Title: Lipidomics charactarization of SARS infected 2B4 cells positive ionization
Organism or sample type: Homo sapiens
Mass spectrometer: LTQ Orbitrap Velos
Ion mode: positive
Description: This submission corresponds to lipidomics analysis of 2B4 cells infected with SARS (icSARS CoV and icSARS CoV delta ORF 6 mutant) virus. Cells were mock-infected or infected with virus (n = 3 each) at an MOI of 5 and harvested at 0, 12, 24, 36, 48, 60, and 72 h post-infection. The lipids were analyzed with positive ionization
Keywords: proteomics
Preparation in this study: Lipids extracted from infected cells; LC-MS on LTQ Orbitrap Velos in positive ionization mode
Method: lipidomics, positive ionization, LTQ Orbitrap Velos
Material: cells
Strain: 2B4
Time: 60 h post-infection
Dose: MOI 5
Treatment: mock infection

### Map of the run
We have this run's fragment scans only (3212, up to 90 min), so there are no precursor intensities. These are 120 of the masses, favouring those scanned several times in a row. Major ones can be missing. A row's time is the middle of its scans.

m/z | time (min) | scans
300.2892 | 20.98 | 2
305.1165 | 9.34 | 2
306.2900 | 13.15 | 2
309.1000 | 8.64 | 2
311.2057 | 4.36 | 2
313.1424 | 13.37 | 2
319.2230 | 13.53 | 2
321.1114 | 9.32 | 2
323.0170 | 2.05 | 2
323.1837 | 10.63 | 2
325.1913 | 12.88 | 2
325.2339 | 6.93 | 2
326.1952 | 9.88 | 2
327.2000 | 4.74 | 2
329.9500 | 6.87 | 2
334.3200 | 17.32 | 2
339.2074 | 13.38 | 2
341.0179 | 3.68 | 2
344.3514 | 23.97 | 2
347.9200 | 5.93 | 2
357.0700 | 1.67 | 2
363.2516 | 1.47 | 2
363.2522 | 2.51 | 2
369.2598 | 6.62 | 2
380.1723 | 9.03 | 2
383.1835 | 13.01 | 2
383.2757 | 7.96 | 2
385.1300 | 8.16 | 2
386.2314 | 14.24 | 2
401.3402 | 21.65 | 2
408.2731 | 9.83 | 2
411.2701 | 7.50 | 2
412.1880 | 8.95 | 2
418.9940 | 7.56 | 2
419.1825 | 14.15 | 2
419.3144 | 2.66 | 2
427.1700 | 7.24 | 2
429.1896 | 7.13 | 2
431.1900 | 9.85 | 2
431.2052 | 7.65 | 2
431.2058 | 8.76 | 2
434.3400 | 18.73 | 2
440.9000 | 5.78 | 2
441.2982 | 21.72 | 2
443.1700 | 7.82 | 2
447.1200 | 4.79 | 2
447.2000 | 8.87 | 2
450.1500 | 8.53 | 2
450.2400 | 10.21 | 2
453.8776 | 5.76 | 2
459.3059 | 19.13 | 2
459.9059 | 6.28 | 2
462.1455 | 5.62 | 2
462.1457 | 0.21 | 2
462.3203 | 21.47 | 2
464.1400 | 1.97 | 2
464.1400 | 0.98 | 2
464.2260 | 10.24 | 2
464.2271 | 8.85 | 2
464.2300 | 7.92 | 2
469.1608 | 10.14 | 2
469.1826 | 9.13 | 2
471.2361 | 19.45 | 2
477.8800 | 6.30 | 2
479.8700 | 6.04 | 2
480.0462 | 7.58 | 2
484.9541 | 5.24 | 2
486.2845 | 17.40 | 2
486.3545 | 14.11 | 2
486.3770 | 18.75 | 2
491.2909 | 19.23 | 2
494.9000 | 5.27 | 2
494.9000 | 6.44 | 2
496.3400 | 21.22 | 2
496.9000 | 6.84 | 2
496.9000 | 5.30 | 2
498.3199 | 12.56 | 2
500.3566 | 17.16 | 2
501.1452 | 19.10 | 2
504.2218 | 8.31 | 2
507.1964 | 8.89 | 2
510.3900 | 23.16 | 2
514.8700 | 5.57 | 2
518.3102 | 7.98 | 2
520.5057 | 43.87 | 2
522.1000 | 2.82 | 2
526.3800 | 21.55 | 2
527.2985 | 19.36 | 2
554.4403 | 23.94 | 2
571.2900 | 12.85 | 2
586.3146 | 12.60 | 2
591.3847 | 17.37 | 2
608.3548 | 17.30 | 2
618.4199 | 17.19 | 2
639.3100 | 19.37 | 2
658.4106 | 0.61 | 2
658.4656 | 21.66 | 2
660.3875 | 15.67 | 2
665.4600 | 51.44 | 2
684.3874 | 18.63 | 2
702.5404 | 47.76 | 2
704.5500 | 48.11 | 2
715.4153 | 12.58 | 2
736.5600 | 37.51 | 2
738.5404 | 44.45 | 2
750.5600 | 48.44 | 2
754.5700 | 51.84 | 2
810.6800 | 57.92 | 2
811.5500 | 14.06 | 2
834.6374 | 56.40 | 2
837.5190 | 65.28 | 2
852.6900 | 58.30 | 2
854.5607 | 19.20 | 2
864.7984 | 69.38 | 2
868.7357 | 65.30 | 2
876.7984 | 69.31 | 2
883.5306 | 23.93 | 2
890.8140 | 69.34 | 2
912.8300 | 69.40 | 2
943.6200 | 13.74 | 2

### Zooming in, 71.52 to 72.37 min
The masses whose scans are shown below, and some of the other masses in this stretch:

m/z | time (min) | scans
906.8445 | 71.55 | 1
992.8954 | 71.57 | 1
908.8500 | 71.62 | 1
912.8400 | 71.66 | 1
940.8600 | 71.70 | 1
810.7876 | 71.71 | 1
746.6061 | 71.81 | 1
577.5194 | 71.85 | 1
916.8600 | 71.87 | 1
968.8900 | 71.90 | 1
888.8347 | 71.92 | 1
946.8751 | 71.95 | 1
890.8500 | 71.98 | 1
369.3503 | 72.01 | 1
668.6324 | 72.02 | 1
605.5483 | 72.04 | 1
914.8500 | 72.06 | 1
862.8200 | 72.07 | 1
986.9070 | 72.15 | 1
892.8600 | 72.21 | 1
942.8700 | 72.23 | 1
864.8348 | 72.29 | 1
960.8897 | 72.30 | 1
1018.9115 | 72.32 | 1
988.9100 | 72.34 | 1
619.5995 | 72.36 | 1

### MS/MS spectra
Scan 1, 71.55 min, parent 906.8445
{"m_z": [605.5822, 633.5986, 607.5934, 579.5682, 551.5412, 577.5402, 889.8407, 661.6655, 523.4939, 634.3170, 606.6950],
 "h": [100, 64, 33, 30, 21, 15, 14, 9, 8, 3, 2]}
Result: Peaks explained: 605.5822 C40H77O3+, 579.5682 C38H75O3+. Ion formula probably C57H112NO6+.

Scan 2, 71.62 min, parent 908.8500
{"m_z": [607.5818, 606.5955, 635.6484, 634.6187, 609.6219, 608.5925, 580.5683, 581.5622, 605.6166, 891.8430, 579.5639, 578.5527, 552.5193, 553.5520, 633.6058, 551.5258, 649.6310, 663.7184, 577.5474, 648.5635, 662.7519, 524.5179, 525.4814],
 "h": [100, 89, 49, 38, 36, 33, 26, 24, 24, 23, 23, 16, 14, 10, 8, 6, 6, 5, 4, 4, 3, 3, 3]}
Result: Ion formula probably C57H112NO6+. The selected precursor is its M+2 isotope peak.

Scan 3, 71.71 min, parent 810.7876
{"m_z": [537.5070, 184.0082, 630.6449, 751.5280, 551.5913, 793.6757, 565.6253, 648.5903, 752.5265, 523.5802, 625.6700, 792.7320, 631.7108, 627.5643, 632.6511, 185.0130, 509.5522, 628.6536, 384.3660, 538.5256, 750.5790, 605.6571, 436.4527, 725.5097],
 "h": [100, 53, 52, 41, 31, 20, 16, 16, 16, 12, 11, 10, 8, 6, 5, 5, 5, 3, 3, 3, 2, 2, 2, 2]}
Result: Ion formula probably C51H104NO5+. A better scan would help confirm this.

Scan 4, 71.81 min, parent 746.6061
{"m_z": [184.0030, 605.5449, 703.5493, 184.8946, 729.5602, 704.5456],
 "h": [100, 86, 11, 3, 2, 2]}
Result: Candidate ion formulas, none certain: C42H85NO7P+ 0.25. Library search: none.

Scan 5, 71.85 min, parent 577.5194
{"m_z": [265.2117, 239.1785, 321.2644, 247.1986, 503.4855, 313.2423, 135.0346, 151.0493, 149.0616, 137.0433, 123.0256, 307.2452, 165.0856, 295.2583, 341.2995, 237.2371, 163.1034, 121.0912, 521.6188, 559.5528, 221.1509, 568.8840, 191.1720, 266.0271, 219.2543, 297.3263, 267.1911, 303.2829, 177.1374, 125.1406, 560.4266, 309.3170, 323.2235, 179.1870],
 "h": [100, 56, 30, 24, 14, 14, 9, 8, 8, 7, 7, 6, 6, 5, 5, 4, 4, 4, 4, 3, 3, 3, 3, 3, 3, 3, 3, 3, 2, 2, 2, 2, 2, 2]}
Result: Ion formula probably C37H69O4+. A better scan would help confirm this.

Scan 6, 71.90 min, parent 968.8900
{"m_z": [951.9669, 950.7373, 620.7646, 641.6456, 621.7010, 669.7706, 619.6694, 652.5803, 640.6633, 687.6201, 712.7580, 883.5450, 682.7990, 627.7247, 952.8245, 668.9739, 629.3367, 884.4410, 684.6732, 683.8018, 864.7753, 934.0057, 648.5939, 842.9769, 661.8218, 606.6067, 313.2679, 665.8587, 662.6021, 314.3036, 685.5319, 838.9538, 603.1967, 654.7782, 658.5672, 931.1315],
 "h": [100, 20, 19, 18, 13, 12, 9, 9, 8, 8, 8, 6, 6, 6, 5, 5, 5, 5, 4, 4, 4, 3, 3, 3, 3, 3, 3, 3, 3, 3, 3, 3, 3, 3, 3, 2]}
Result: Ion formula probably C63H118NO5+. This ion alone may not settle the call.

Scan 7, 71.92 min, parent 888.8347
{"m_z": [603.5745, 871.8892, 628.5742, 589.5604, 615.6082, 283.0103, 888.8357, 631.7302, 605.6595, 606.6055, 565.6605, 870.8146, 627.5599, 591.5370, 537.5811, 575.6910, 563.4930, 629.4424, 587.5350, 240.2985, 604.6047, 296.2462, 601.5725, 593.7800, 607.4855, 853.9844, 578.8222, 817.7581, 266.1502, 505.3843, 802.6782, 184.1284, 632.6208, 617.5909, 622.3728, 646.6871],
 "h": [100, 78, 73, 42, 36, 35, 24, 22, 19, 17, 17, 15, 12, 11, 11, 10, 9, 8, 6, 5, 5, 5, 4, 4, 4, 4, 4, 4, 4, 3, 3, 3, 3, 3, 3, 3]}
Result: Assigned product ions: 603.5745 C40H75O3+, 589.5604 C39H73O3+. Ion formula probably C57H110NO5+.
Ranked candidates for C57H109NO5 [M+H]+: CCCCC=CCC=CCCCCCCCC(=O)OCCCCCCCCCCCC(=O)NC(CO)C(O)CCCCCCCCCCCCCCCCCCCCCCCCC: 5%; CCCCC=CCC=CCCCCCCCC(=O)OCCCCCCCCCCCCCCC(=O)NC(CO)C(O)CCCCCCCCCCCCCCCCCCCCCC: 4%; CCCCC=CCC=CCCCCCCCC(=O)OCCCCCCCCCCCCCCCC(=O)NC(CO)C(O)CCCCCCCCCCCCCCCCCCCCC: 4%; CCCCC=CCC=CCCCCCCCC(=O)OCCCCCCCCCCCCCC(=O)NC(CO)C(O)CCCCCCCCCCCCCCCCCCCCCCC: 4%; CCCCC=CCC=CCCCCCCCC(=O)OCCCCCCCCCCCCCCCCC(=O)NC(CO)C(O)CCCCCCCCCCCCCCCCCCCC: 4%; other: 79%

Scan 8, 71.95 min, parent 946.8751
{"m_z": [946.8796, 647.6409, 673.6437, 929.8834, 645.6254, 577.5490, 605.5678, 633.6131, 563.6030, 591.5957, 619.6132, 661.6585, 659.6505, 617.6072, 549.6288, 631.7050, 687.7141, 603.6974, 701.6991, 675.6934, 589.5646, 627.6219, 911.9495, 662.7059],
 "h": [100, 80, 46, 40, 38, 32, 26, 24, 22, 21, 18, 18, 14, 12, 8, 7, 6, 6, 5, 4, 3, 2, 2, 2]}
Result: Assigned product ions: 675.6934 C46H91O2+, 673.6437 C45H85O3+, 633.6131 C42H81O3+, 631.7050 C45H91+, 577.5490 C38H73O3+, 549.6288 C39H81+. Ion formula probably C60H116NO6+.

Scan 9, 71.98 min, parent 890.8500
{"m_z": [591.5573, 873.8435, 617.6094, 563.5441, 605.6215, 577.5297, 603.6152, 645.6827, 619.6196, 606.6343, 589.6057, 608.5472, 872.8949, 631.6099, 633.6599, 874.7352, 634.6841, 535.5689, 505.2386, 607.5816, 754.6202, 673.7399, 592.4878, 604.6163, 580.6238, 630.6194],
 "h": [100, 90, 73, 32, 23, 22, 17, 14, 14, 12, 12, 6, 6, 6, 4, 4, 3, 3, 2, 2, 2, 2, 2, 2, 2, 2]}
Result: Ion formula probably C57H112NO5+. A better scan would help confirm this.

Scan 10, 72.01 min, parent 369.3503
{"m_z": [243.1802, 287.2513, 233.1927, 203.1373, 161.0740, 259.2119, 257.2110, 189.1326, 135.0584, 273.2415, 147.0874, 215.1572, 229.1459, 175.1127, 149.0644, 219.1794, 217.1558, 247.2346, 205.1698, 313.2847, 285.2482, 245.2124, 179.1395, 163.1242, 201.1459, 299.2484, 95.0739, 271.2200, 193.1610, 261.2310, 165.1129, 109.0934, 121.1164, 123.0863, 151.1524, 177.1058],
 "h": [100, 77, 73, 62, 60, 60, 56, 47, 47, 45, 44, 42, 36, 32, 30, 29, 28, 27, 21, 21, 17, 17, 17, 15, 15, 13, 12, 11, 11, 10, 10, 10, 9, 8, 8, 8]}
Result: Ion formula C27H45+; adduct and structure open. A better scan would help confirm this. Much of the strong signal is not assigned to this ion.

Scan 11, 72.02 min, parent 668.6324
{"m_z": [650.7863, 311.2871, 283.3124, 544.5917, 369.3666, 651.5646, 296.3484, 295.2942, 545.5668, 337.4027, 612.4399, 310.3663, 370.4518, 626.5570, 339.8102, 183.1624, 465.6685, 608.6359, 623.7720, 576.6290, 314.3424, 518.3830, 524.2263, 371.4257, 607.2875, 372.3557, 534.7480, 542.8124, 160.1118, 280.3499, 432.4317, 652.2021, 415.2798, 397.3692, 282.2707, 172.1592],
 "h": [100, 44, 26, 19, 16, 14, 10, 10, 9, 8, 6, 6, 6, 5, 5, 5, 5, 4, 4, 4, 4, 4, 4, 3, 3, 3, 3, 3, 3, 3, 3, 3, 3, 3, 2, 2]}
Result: Ion formula probably C45H82NO2+. A better scan would help confirm this. Much of the strong signal is not assigned to this ion.

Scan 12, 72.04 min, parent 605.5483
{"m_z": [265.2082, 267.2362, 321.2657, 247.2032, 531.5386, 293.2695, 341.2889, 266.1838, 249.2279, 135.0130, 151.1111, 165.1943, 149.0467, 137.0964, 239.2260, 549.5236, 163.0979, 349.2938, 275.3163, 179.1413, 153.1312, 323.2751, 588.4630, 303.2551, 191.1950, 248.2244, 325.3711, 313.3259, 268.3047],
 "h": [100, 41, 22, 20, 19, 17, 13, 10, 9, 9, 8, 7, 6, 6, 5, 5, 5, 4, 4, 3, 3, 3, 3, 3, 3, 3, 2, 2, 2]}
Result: Ion formula C39H73O4+; adduct and structure open. A better scan would help confirm this.

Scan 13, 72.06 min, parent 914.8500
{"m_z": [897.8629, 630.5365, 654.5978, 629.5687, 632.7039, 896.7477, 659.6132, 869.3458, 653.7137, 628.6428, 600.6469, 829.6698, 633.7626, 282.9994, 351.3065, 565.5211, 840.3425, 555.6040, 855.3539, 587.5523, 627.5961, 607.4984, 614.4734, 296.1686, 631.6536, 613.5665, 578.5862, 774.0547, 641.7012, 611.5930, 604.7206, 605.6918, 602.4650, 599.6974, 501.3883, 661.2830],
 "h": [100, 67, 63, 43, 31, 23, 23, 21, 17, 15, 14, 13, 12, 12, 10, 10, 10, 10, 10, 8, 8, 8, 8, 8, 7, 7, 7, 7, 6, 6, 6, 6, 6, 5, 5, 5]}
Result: Ion formula probably C59H112NO5+. This ion alone may not settle the call.

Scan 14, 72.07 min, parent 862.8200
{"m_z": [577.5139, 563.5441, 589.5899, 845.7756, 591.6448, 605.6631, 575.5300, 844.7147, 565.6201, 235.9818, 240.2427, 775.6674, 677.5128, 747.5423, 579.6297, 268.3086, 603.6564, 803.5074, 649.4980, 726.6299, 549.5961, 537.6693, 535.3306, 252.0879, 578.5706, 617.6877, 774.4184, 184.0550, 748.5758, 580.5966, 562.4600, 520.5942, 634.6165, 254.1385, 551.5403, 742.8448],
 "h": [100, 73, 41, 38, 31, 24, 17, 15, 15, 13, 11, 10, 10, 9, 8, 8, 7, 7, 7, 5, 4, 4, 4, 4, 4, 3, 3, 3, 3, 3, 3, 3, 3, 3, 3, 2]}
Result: Peaks explained: 591.6448 C41H83O+, 589.5899 C40H77O2+, 577.5139 C37H69O4+, 563.5441 C37H71O3+. Ion formula probably C55H108NO5+.

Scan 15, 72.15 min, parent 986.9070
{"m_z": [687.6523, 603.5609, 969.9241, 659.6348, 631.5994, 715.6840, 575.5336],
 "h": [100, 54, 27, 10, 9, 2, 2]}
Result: Assigned ions: 687.6523 C42H87O6+, 659.6348 C44H83O3+, 631.5994 C42H79O3+, 603.5609 C36H75O6+. Ion formula probably C63H120NO6+.

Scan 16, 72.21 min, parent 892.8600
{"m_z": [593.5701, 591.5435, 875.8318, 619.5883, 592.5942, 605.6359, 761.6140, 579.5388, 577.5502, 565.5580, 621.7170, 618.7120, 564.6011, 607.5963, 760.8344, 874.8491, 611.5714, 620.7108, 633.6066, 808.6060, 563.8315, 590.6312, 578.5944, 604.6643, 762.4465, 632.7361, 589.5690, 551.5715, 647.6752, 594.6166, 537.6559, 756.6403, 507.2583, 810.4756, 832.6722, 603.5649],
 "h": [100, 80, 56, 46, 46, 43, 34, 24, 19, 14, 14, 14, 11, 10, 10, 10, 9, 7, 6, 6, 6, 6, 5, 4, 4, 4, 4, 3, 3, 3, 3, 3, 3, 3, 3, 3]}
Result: Neutral losses: NH3 to 875.8318. Ion formula probably C57H114NO5+. A better scan would help confirm this.

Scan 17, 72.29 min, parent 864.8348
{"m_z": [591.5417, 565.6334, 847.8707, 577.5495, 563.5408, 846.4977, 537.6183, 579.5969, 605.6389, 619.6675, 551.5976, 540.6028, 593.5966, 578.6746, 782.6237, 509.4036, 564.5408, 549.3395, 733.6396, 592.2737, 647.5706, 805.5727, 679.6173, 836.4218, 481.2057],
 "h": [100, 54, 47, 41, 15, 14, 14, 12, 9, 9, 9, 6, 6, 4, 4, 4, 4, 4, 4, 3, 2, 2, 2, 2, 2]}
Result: Fragments: 577.5495 C38H73O3+, 565.6334 C39H81O+, 563.5408 C37H71O3+. Ion formula probably C55H110NO5+. Much of the strong signal is not assigned to this ion.

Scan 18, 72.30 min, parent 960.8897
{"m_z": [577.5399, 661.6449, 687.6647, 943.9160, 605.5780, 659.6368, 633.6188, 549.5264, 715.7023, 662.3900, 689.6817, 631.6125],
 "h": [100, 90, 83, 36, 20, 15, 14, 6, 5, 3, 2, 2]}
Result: Ion formula C61H118NO6+; adduct and structure open. Likely class: Glycerolipids. A better scan would help confirm this.

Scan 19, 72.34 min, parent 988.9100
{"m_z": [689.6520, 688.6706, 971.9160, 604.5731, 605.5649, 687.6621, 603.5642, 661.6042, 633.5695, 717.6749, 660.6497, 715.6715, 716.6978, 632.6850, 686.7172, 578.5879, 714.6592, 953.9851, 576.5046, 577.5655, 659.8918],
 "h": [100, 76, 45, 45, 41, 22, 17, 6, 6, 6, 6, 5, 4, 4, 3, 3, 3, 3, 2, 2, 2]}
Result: Ion formula C63H120NO6+; adduct and structure open. The selected precursor is its M+2 isotope peak.

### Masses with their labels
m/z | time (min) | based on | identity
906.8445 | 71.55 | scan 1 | tentatively C57H112NO6+
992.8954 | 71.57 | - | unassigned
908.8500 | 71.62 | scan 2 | perhaps an isotope peak of C57H112NO6+
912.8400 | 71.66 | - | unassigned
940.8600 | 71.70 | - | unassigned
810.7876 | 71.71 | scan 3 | tentatively C51H104NO5+
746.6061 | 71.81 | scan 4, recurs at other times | unassigned (perhaps background, or a peak's tail)
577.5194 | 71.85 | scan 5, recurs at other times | tentatively C37H69O4+ (perhaps background, or a peak's tail)
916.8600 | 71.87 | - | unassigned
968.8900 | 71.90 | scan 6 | tentatively C63H118NO5+
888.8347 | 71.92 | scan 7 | tentatively C57H110NO5+
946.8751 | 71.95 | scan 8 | tentatively C60H116NO6+
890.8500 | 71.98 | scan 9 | tentatively C57H112NO5+
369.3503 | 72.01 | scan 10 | probably C27H45+ (the spectrum may be mixed)
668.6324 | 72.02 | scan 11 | tentatively C45H82NO2+ (the spectrum may be mixed)
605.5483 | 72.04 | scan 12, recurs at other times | probably C39H73O4+ (perhaps background, or a peak's tail)
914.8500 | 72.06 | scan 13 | tentatively C59H112NO5+
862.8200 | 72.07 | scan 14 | tentatively C55H108NO5+
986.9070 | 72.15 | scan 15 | tentatively C63H120NO6+
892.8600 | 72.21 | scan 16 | tentatively C57H114NO5+
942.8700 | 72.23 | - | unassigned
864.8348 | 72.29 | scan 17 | tentatively C55H110NO5+ (the spectrum may be mixed)
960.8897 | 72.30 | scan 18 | probably C61H118NO6+
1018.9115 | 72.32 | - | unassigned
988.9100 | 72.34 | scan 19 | perhaps an isotope peak of C63H120NO6+
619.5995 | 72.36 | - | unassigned